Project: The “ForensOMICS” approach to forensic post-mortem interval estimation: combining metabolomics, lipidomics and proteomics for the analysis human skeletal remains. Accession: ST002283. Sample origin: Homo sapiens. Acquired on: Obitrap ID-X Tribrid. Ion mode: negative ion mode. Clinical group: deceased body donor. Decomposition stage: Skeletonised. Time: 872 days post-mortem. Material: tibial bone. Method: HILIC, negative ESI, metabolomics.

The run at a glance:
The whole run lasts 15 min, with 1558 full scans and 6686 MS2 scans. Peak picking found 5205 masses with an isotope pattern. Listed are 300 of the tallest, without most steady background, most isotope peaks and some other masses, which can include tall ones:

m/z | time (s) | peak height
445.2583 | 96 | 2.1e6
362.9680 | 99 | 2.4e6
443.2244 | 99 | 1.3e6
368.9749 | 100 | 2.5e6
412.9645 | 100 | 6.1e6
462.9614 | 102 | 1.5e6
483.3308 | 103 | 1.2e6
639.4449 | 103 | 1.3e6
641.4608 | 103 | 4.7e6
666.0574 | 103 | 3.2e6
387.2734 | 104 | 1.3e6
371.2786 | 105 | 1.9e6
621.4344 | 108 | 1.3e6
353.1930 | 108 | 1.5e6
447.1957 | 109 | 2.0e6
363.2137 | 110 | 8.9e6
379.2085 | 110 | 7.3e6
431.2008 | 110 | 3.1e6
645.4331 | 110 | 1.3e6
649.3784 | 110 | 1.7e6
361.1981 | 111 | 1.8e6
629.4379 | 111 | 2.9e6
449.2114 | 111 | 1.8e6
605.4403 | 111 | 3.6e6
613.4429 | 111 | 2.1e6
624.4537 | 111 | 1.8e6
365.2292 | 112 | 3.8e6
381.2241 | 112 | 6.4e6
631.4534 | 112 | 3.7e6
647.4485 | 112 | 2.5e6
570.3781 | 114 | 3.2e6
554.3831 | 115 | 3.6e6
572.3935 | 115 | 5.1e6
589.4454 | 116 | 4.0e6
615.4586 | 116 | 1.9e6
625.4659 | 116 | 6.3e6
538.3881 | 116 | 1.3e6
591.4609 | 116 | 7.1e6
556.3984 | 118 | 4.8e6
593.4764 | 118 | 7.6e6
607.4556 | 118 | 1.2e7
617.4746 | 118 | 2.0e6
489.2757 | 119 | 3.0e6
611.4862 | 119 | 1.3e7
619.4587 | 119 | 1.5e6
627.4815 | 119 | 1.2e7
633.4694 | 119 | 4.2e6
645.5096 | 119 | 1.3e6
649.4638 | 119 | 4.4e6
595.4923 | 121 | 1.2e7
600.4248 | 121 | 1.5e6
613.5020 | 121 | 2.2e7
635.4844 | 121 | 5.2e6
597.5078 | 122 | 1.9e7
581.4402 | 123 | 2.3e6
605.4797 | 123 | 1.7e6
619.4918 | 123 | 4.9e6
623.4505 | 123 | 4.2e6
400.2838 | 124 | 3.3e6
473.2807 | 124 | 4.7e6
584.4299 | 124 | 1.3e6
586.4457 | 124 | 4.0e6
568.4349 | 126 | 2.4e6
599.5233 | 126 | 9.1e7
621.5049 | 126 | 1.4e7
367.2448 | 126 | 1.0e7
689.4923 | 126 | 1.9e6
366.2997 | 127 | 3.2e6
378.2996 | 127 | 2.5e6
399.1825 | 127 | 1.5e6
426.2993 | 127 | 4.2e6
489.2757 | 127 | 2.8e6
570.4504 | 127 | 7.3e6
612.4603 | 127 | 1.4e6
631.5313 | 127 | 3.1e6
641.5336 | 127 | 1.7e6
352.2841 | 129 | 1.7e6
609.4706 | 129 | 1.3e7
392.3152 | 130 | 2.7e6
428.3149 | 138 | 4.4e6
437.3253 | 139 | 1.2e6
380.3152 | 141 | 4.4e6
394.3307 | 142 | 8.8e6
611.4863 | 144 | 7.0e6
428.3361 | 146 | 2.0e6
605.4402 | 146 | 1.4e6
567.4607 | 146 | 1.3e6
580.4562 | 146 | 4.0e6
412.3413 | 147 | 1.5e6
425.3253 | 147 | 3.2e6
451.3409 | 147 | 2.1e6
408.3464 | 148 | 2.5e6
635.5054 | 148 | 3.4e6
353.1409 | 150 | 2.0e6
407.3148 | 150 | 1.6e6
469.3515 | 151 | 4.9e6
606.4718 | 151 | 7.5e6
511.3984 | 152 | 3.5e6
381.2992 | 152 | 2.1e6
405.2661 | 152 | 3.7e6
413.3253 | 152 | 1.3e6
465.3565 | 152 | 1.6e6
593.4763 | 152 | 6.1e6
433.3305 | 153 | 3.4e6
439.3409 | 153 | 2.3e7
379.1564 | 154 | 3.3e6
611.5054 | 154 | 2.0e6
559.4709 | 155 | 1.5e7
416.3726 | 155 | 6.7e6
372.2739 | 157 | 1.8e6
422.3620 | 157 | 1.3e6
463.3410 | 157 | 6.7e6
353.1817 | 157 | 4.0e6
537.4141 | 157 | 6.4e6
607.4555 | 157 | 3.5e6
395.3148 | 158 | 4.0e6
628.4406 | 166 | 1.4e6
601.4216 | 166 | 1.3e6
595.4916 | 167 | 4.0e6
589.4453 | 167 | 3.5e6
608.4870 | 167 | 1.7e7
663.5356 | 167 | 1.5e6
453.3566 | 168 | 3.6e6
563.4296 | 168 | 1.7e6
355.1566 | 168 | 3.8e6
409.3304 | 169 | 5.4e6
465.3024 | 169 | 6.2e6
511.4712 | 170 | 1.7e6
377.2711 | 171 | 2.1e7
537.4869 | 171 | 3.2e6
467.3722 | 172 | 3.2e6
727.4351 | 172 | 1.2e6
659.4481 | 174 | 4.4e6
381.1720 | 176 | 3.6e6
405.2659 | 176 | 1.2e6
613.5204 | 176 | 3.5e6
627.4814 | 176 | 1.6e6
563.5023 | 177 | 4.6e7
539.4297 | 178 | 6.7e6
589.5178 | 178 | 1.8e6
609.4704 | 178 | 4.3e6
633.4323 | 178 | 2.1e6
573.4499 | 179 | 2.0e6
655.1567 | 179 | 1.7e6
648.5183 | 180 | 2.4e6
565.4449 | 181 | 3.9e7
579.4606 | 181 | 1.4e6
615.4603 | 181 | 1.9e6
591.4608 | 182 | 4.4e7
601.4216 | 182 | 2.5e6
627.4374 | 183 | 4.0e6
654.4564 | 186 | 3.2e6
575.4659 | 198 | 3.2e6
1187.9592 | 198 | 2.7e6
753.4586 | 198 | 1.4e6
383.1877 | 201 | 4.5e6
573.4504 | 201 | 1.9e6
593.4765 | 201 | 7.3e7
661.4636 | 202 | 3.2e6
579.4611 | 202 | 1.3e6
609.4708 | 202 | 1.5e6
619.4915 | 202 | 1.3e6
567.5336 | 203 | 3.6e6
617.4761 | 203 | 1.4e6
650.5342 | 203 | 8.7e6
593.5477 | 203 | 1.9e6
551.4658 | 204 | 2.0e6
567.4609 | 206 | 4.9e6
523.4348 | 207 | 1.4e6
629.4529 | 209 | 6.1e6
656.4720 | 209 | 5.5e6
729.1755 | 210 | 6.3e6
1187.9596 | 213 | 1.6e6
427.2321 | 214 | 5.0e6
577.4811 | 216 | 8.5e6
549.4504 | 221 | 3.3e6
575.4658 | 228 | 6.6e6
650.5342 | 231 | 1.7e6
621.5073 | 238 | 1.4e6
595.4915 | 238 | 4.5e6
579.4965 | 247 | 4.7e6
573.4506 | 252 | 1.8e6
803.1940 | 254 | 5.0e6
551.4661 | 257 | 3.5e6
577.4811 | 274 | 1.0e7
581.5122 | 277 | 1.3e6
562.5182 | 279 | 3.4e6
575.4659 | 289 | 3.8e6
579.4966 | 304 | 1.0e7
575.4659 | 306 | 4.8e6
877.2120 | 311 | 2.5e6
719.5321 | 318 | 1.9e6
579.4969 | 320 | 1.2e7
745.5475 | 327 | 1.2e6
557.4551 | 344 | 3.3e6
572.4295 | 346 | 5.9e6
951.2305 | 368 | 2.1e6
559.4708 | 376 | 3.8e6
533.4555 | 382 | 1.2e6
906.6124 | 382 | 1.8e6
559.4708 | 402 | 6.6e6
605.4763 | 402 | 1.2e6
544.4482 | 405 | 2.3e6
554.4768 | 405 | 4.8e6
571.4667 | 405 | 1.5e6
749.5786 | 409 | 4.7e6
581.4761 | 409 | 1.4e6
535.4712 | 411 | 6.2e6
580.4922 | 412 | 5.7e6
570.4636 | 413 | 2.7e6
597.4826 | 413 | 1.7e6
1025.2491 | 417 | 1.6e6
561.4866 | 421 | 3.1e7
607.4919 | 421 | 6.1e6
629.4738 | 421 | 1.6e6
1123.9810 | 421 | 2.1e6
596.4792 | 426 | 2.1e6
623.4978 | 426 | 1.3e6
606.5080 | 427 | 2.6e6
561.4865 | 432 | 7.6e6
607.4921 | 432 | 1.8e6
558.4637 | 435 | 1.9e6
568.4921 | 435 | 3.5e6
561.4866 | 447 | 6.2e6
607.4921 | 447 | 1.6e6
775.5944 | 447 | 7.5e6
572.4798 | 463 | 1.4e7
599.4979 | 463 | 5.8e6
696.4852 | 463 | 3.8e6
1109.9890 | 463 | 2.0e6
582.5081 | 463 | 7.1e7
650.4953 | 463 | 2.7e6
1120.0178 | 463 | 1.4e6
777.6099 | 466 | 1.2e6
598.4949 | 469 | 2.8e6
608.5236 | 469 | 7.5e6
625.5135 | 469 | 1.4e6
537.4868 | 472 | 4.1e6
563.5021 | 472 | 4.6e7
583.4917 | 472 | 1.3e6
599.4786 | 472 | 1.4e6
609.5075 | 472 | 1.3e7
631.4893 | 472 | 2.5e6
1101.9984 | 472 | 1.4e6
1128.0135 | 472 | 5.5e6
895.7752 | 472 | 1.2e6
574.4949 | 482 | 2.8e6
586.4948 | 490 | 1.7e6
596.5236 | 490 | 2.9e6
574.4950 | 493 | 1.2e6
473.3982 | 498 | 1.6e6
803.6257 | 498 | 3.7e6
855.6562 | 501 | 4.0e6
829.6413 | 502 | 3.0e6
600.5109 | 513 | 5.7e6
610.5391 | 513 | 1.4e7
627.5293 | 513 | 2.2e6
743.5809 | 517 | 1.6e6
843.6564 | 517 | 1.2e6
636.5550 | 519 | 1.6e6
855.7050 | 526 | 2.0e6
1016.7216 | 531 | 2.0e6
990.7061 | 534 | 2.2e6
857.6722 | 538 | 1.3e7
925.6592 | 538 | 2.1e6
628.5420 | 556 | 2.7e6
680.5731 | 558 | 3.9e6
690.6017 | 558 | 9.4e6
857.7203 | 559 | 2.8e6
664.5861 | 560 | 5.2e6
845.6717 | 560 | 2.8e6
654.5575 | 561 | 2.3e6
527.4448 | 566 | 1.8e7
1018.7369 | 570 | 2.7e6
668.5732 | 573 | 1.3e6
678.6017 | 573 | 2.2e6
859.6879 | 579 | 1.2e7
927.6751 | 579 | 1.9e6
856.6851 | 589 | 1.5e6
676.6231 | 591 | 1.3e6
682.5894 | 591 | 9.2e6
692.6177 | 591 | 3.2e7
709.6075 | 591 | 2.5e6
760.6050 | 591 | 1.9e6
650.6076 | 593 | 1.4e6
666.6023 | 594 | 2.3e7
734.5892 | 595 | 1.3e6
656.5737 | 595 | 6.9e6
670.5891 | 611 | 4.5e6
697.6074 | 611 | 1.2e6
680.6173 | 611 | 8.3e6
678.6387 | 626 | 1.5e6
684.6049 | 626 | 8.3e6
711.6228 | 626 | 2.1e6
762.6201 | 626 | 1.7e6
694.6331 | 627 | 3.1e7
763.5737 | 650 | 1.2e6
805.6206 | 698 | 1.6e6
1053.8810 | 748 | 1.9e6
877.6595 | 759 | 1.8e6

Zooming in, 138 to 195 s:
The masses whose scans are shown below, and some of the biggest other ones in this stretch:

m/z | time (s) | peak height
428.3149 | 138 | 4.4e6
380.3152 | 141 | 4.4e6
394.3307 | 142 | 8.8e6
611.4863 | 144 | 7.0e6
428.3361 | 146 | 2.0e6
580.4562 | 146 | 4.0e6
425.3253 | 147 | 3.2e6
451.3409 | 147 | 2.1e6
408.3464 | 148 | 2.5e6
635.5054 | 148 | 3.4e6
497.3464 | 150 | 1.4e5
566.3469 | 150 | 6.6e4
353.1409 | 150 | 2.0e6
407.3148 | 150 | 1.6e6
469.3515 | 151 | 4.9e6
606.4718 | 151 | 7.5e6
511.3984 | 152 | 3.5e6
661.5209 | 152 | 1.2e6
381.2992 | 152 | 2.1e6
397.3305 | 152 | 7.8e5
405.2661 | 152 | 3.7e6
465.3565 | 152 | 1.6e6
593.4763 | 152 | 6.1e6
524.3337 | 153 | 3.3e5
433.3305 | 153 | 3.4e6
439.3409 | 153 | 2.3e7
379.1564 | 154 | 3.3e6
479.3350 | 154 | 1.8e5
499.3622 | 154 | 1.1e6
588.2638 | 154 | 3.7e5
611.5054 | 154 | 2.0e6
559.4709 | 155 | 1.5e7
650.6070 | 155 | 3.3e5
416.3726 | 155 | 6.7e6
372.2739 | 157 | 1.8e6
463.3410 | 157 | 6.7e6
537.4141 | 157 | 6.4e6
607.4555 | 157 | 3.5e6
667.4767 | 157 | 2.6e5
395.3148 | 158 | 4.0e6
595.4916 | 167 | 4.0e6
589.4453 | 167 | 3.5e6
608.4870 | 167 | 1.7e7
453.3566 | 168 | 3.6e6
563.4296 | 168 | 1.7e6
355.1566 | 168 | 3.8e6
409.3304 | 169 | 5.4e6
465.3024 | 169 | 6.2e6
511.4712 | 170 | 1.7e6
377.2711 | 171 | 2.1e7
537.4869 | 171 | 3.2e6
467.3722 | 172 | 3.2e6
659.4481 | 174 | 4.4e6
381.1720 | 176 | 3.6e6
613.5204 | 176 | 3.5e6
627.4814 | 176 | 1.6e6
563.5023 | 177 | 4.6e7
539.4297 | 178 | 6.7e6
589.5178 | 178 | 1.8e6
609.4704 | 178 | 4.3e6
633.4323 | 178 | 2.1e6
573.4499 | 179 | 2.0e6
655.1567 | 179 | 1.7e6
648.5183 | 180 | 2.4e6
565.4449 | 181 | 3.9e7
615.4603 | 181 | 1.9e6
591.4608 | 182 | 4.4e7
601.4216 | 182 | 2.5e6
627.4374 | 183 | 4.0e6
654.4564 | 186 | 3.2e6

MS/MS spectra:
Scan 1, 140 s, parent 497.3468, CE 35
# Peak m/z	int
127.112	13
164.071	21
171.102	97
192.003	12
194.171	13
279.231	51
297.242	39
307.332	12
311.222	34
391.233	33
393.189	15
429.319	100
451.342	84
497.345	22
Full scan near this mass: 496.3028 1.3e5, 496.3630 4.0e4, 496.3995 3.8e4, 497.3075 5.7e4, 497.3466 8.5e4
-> Ion formula probably C28H49O7-.
Assigned peaks: 127.112 C8H15O-; 171.102 C9H15O3-; 279.231 C18H31O2-; 297.242 C18H33O3-; 311.222 C18H31O4- (C10H18O3 lost); 429.319 C24H45O6- (C4H4O lost); 451.342 C27H47O5- (CH2O2 lost); 497.345 precursor

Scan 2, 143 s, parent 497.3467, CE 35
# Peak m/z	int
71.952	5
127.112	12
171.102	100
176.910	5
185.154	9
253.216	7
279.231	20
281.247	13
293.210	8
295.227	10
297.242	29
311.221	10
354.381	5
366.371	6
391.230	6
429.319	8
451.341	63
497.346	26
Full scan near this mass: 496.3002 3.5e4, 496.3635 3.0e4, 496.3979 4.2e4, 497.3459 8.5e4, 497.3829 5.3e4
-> Ion formula probably C28H49O7-.
Assigned peaks: 127.112 C8H15O-; 171.102 C9H15O3-; 185.154 C11H21O2-; 253.216 C16H29O2-; 279.231 C18H31O2-; 281.247 C18H33O2-; 293.210 C18H29O3-; 295.227 C18H31O3-; 297.242 C18H33O3-; 311.221 C18H31O4- (C10H18O3 lost); 429.319 C24H45O6- (C4H4O lost); 451.341 C27H47O5- (CH2O2 lost); 497.346 precursor

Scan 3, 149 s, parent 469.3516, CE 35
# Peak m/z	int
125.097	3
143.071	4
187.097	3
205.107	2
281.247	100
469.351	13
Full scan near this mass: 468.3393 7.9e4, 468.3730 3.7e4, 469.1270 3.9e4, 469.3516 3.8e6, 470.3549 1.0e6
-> Ion formula probably C27H49O6-.
Assigned peaks: 281.247 C18H33O2- (C9H16O4 lost); 469.351 precursor

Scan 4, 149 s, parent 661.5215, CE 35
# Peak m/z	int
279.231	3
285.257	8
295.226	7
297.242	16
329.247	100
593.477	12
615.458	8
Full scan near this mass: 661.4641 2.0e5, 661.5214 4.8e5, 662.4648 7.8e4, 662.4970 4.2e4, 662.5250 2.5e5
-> Likely formula C44H70O4 ([M-H]-, ion C44H69O4-).
Assigned peaks: 285.257 C21H33-; 295.226 C18H31O3-; 297.242 C18H33O3-; 329.247 C22H33O2-

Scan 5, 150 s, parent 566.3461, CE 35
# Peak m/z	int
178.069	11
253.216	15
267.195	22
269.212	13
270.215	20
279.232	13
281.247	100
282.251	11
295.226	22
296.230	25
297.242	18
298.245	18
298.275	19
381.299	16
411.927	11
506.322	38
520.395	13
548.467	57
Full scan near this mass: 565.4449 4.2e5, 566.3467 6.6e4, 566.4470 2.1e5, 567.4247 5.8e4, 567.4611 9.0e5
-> Likely formula C26H52NO7P ([M+HCOO]-, ion C27H53NO9P-). Class: Glycerophospholipids. The spectrum may be mixed.
Assigned peaks: 253.216 C16H29O2-; 267.195 C16H27O3-; 269.212 C16H29O3-; 279.232 C18H31O2-; 281.247 C18H33O2-; 295.226 C18H31O3-; 297.242 C18H33O3-; 298.275 C18H36NO2-; 381.299 C23H41O4- (C4H12NO5P lost); 506.322 C25H49NO7P- (C2H4O2 lost)

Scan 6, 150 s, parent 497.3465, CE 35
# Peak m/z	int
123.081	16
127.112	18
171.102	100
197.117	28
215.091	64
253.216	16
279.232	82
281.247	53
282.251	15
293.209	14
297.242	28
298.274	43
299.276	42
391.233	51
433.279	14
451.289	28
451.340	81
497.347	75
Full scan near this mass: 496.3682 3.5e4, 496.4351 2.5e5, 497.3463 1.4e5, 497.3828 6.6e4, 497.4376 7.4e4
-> Ion formula probably C28H49O7-. The spectrum may be mixed.
Assigned peaks: 123.081 C8H11O-; 127.112 C8H15O-; 171.102 C9H15O3-; 197.117 C11H17O3-; 215.091 C10H15O5-; 253.216 C16H29O2-; 279.232 C18H31O2-; 281.247 C18H33O2-; 293.209 C18H29O3-; 297.242 C18H33O3-; 451.340 C27H47O5- (CH2O2 lost); 497.347 precursor

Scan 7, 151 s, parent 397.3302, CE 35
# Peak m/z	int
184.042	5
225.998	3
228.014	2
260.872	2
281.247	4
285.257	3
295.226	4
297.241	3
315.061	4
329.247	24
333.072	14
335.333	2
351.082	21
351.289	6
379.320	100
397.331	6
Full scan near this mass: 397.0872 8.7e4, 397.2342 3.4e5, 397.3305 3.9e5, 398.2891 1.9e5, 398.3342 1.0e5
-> Likely formula C24H46O4 ([M-H]-, ion C24H45O4-). Class: Fatty Acyls. A better scan would help confirm this. The spectrum may be mixed.
Assigned peaks: 351.289 C22H39O3- (C2H6O lost); 379.320 C24H43O3- (H2O lost); 397.331 precursor

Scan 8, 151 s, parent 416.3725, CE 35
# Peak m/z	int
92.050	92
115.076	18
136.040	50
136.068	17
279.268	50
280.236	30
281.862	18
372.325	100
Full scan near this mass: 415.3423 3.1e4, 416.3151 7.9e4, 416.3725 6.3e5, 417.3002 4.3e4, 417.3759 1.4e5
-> Ranked ion formulas (unconfirmed): C24H50NO4-, score 0.65. If right, neutral C24H51NO4, [M-H]-. Under C24H50NO4-: fragments: 115.076 C6H11O2-, 92.050 C6H6N-.

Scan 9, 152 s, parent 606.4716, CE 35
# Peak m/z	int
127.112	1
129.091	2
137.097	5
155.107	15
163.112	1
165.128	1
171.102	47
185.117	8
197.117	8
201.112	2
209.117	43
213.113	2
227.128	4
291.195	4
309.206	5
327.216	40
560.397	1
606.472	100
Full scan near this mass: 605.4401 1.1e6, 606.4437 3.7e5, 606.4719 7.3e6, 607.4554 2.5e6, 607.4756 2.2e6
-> Ranked ion formulas (unconfirmed): C36H64NO6-, score 0.66. If right, neutral C36H65NO6, [M-H]-. Under C36H64NO6-: fragments: 327.216 C18H31O5-, 309.206 C18H29O4-, 291.195 C18H27O3-, 227.128 C12H19O4-, 209.117 C12H17O3-, 201.112 C10H17O4-, 197.117 C11H17O3-, 185.117 C10H17O3-, 171.102 C9H15O3-, 155.107 C9H15O2-, 137.097 C9H13O-, 129.091 C7H13O2-.

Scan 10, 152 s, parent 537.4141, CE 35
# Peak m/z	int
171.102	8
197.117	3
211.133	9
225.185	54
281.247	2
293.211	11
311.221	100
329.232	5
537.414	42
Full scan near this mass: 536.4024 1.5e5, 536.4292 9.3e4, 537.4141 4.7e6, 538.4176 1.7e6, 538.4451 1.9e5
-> Ion formula probably C32H57O6-.
Assigned peaks: 171.102 C9H15O3-; 211.133 C12H19O3-; 225.185 C14H25O2-; 293.211 C18H29O3-; 311.221 C18H31O4-; 329.232 C18H33O5-; 537.414 precursor

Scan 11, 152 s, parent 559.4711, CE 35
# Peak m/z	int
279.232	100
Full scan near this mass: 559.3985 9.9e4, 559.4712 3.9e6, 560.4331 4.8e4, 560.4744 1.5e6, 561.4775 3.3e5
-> Ion formula C36H63O4-; adduct and structure open. A better scan would help confirm this.
Assigned peaks: 279.232 C18H31O2-

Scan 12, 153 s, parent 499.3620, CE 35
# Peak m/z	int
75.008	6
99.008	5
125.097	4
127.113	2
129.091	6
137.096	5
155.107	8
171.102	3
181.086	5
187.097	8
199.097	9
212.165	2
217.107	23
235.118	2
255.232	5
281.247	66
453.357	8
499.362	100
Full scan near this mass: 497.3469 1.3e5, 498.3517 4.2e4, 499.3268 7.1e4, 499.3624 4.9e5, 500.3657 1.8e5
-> Ion formula probably C28H51O7-.
Assigned peaks: 75.008 C2H3O3-; 99.008 C4H3O3-; 125.097 C8H13O-; 129.091 C7H13O2-; 137.096 C9H13O-; 155.107 C9H15O2-; 171.102 C9H15O3-; 181.086 C10H13O3-; 187.097 C9H15O4-; 199.097 C10H15O4-; 217.107 C10H17O5-; 255.232 C16H31O2-; 281.247 C18H33O2-; 453.357 C27H49O5- (CH2O2 lost); 499.362 precursor

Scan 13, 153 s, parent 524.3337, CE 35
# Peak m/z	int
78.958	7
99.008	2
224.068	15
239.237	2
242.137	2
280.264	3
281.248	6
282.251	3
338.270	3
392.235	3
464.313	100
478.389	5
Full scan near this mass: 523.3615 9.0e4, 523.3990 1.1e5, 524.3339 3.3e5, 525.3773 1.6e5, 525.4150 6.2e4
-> Likely formula C24H50NO6P ([M+HCOO]-, ion C25H51NO8P-). Class: Glycerophospholipids.
Assigned peaks: 78.958 O3P-; 224.068 C7H15NO5P-; 281.248 C18H33O2-; 464.313 C23H47NO6P- (C2H4O2 lost)

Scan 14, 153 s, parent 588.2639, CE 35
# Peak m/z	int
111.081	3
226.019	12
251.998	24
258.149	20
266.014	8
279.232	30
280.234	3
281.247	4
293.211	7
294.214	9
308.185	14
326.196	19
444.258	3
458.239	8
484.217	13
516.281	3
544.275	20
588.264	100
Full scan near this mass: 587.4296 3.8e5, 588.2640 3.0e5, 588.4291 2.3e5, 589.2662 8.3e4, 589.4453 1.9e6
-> Mass differences fit CO2 to 544.275. Ranked ion formulas (unconfirmed): C27H42NO13-, score 0.65. If right, neutral C27H43NO13, [M-H]-. Under C27H42NO13-: peaks explained: 544.275 C26H42NO11-, 516.281 C25H42NO10-, 484.217 C23H34NO10-, 458.239 C22H36NO9-, 444.258 C22H38NO8-, 326.196 C17H28NO5-, 308.185 C17H26NO4-, 293.211 C18H29O3-, 281.247 C18H33O2-, 279.232 C18H31O2-, 266.014 C7H8NO10-, 258.149 C16H20NO2-, 251.998 C6H6NO10-, 226.019 C5H8NO9-, 111.081 C7H11O-. The spectrum may be mixed.

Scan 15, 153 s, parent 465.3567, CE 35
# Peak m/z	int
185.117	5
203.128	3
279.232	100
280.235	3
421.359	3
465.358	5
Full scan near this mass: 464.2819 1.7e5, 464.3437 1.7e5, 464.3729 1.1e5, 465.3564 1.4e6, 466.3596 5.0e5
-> Likely formula C28H50O5 ([M-H]-, ion C28H49O5-).
Assigned peaks: 185.117 C10H17O3-; 279.232 C18H31O2- (C10H18O3 lost); 465.358 precursor

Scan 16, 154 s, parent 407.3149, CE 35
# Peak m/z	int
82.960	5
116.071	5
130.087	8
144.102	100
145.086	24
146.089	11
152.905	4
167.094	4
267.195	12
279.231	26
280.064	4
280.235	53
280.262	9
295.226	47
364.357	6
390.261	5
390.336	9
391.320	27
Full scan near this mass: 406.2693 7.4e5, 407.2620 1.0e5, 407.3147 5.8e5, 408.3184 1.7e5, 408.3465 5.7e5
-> Ion formula probably C25H43O4-. Another ion of the same compound would help confirm this. Some main peaks are unassigned, so the spectrum may be mixed.

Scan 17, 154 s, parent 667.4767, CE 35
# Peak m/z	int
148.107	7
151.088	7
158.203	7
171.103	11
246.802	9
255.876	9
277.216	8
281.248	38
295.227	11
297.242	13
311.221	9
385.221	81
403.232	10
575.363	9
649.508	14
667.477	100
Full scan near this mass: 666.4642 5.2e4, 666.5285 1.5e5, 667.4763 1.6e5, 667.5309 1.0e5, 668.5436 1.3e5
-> Ion formula C38H67O9-; adduct and structure open. A better scan would help confirm this.
Assigned peaks: 171.103 C9H15O3-; 277.216 C18H29O2-; 281.248 C18H33O2-; 295.227 C18H31O3-; 297.242 C18H33O3-; 311.221 C18H31O4-; 385.221 C20H33O7-; 403.232 C20H35O8-; 667.477 precursor

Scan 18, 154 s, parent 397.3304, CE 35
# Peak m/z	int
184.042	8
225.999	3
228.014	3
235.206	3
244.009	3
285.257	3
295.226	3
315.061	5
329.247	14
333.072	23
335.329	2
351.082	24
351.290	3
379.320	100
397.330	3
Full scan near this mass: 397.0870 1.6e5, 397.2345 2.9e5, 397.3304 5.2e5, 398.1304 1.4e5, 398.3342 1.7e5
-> Mass differences fit H2O to 379.320. Ranked ion formulas (unconfirmed): C24H45O4-, score 0.80. If right, neutral C24H46O4, [M-H]-.

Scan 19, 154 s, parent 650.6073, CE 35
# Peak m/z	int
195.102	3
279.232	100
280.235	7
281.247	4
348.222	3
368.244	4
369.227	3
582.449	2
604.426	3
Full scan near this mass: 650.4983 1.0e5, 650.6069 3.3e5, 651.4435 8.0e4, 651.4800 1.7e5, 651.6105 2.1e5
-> Ranked ion formulas (unconfirmed): C41H80NO4-, score 0.76.

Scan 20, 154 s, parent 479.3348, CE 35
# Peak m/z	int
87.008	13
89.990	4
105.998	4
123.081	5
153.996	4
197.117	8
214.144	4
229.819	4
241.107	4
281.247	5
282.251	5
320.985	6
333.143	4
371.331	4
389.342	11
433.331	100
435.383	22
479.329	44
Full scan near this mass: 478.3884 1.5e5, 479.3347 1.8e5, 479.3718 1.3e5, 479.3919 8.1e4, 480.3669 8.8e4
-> Ion formula probably C28H47O6-. A better scan would help confirm this. The spectrum may be mixed.
Assigned peaks: 87.008 C3H3O3-; 123.081 C8H11O-; 197.117 C11H17O3-; 281.247 C18H33O2- (C10H14O4 lost); 389.342 C26H45O2- (C2H2O4 lost); 433.331 C27H45O4- (CH2O2 lost)

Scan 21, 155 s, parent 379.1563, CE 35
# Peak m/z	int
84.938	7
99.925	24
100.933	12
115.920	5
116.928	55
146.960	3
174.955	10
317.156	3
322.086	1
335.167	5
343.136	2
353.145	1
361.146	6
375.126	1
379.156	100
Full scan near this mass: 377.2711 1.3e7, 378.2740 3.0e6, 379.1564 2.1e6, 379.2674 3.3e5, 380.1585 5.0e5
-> Likely metal adduct ion.

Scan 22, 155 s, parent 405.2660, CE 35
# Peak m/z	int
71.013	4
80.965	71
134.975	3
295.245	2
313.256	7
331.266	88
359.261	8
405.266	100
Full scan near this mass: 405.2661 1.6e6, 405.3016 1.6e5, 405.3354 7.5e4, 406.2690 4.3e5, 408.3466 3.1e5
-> Mass differences fit C2H2O3 to 331.266. Ranked ion formulas (unconfirmed): C21H41O5S-, score 0.30.

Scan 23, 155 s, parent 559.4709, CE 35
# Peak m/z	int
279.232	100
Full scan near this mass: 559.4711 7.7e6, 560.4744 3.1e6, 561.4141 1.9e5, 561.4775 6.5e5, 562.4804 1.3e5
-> Ion formula C36H63O4-; adduct and structure open. A better scan would help confirm this.
Assigned peaks: 279.232 C18H31O2-

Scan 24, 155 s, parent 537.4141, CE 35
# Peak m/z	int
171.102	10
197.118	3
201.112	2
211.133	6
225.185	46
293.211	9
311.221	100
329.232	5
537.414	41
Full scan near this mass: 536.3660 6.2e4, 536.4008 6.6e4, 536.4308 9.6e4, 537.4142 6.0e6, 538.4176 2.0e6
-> Ion formula probably C32H57O6-.
Assigned peaks: 171.102 C9H15O3-; 211.133 C12H19O3-; 225.185 C14H25O2-; 293.211 C18H29O3-; 311.221 C18H31O4-; 329.232 C18H33O5-; 537.414 precursor

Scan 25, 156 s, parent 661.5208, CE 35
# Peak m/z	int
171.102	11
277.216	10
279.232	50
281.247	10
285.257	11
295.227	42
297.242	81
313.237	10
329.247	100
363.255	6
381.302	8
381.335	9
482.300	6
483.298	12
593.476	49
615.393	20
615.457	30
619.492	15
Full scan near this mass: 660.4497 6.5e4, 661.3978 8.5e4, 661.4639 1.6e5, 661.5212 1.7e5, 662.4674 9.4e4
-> Likely formula C44H70O4 ([M-H]-, ion C44H69O4-). The spectrum may be mixed.
Assigned peaks: 171.102 C9H15O3-; 277.216 C18H29O2-; 279.232 C18H31O2-; 281.247 C18H33O2-; 285.257 C21H33-; 295.227 C18H31O3-; 297.242 C18H33O3-; 313.237 C18H33O4-; 329.247 C22H33O2-; 363.255 C22H35O4-; 381.302 C23H41O4-; 381.335 C24H45O3-; 593.476 C43H61O-

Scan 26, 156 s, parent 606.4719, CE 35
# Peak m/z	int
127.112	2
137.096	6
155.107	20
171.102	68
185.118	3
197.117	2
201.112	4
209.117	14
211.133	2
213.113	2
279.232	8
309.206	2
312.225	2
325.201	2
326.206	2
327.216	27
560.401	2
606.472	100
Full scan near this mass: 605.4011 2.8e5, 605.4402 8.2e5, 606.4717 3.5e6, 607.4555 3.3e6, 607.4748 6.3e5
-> Ranked ion formulas (unconfirmed): C36H64NO6-, score 0.83. Under C36H64NO6-: peaks explained: 327.216 C18H31O5-, 279.232 C18H31O2-, 209.117 C12H17O3-, 201.112 C10H17O4-, 185.118 C10H17O3-, 171.102 C9H15O3-, 155.107 C9H15O2-, 137.096 C9H13O-.

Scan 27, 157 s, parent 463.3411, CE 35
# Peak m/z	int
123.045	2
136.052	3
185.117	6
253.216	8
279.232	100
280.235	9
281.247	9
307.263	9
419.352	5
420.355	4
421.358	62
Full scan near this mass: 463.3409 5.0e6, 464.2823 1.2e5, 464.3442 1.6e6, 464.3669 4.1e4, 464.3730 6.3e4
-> Ion formula C28H47O5-; adduct and structure open. Class: Prenol lipids. A better scan would help confirm this.
Assigned peaks: 185.117 C10H17O3-; 253.216 C16H29O2-; 279.232 C18H31O2- (C10H16O3 lost); 281.247 C18H33O2- (C10H14O3 lost); 307.263 C20H35O2- (C8H12O3 lost); 419.352 C27H47O3- (CO2 lost)

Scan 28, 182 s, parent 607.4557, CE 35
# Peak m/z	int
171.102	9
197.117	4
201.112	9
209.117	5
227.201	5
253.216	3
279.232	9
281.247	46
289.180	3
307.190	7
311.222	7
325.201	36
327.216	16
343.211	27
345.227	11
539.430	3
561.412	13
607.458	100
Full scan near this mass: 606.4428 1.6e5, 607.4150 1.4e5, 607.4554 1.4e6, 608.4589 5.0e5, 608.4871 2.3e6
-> Ion formula probably C36H63O7-.
Assigned peaks: 171.102 C9H15O3-; 197.117 C11H17O3-; 201.112 C10H17O4-; 209.117 C12H17O3-; 227.201 C14H27O2-; 253.216 C16H29O2-; 279.232 C18H31O2-; 281.247 C18H33O2-; 289.180 C18H25O3-; 307.190 C18H27O4-; 311.222 C18H31O4-; 325.201 C18H29O5-; 327.216 C18H31O5-; 343.211 C18H31O6-; 345.227 C18H33O6-; 539.430 C32H59O6- (C4H4O lost); 561.412 C34H57O6- (C2H6O lost); 607.458 precursor

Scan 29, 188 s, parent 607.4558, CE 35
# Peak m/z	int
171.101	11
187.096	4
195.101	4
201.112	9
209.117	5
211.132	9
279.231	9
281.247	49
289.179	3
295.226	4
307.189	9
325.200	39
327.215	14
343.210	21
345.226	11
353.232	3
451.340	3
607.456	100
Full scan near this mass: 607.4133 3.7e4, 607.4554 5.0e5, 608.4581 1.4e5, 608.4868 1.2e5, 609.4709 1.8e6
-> Ion formula probably C36H63O7-.
Assigned peaks: 171.101 C9H15O3-; 187.096 C9H15O4-; 195.101 C11H15O3-; 201.112 C10H17O4-; 209.117 C12H17O3-; 211.132 C12H19O3-; 279.231 C18H31O2-; 281.247 C18H33O2-; 289.179 C18H25O3-; 295.226 C18H31O3-; 307.189 C18H27O4-; 325.200 C18H29O5-; 327.215 C18H31O5-; 343.210 C18H31O6-; 345.226 C18H33O6-; 353.232 C20H33O5-; 451.340 C27H47O5- (C9H16O2 lost); 607.456 precursor

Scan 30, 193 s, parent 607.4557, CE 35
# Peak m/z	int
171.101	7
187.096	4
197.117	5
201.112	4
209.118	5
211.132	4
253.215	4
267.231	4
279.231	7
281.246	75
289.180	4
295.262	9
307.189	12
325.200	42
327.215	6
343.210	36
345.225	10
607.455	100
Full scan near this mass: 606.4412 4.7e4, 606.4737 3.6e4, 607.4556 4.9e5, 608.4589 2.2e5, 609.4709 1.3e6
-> Ion formula probably C36H63O7-.
Assigned peaks: 171.101 C9H15O3-; 187.096 C9H15O4-; 197.117 C11H17O3-; 201.112 C10H17O4-; 209.118 C12H17O3-; 211.132 C12H19O3-; 253.215 C16H29O2-; 267.231 C17H31O2-; 279.231 C18H31O2-; 281.246 C18H33O2-; 289.180 C18H25O3-; 295.262 C19H35O2-; 307.189 C18H27O4-; 325.200 C18H29O5-; 327.215 C18H31O5-; 343.210 C18H31O6-; 345.225 C18H33O6-; 607.455 precursor

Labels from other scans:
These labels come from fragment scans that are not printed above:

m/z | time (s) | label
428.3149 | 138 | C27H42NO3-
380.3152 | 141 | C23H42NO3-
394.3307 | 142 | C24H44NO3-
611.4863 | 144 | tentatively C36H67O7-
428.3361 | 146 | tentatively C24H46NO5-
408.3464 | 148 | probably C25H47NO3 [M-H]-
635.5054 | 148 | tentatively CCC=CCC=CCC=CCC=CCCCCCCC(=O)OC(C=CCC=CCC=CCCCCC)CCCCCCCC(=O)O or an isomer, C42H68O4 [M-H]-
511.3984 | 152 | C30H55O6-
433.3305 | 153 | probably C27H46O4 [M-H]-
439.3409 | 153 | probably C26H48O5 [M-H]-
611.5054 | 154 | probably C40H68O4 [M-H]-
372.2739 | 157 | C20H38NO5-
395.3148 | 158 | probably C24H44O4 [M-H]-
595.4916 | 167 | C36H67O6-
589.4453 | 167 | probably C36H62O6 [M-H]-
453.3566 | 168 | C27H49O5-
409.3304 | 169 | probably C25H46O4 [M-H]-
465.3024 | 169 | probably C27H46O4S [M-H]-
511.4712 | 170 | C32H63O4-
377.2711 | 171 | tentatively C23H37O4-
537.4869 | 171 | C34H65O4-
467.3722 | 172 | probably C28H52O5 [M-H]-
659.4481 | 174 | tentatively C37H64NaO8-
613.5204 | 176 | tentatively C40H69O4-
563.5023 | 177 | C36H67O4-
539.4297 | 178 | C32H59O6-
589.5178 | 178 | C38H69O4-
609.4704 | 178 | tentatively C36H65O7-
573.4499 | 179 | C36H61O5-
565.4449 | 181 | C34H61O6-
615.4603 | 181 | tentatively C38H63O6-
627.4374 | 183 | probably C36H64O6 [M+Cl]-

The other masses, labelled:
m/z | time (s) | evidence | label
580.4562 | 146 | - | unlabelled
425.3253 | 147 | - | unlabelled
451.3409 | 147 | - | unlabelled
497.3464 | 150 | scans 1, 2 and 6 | tentatively C28H49O7-
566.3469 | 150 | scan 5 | probably C26H52NO7P [M+HCOO]- (the spectrum may be mixed)
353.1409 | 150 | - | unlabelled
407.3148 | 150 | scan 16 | tentatively C25H43O4- (the spectrum may be mixed)
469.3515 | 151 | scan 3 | tentatively C27H49O6-
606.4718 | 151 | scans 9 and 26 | unlabelled
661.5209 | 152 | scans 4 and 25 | probably C44H70O4 [M-H]-
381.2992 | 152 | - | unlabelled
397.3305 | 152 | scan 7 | probably C24H46O4 [M-H]- (the spectrum may be mixed)
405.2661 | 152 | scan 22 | unlabelled
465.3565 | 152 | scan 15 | probably C28H50O5 [M-H]-
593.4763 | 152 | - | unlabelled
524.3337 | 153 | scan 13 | probably C24H50NO6P [M+HCOO]-
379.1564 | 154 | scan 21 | probably a metal adduct ion
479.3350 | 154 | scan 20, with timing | probably [M+HCOO]- of the molecule that gives 433.3305 (C27H46O4)
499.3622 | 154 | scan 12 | tentatively C28H51O7-
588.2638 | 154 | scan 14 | unlabelled
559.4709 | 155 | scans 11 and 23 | probably C36H63O4-
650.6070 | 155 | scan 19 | unlabelled
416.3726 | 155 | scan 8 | unlabelled
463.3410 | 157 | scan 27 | probably C28H47O5-
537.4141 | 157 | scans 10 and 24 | tentatively C32H57O6-
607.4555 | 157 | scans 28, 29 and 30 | tentatively C36H63O7-
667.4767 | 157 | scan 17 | probably C38H67O9-
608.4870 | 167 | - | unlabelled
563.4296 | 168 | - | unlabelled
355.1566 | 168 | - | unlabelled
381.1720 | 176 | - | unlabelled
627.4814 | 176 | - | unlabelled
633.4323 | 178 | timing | probably [M-H+HCOONa]- of the molecule that gives 565.4449 (C34H62O6)
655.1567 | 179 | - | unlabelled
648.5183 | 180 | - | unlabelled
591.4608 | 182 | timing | probably [M-H]- of the molecule that gives 627.4374 (C36H64O6)
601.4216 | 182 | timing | probably [M+Cl]- of the molecule that gives 565.4449 (C34H62O6)
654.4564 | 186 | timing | probably [M+NO3]- of the molecule that gives 627.4374 (C36H64O6)

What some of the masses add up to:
- At 153 s, 2 masses probably come from one molecule, C27H46O4: 433.3305 [M-H]- and 479.3350 [M+HCOO]-.
- At 181 s, 3 masses probably come from one molecule, C34H62O6: 565.4449 [M-H]-, 601.4216 [M+Cl]- and 633.4323 [M-H+HCOONa]-.
- At 183 s, 3 masses probably come from one molecule, C36H64O6: 627.4374 [M+Cl]-, 591.4608 [M-H]- and 654.4564 [M+NO3]-.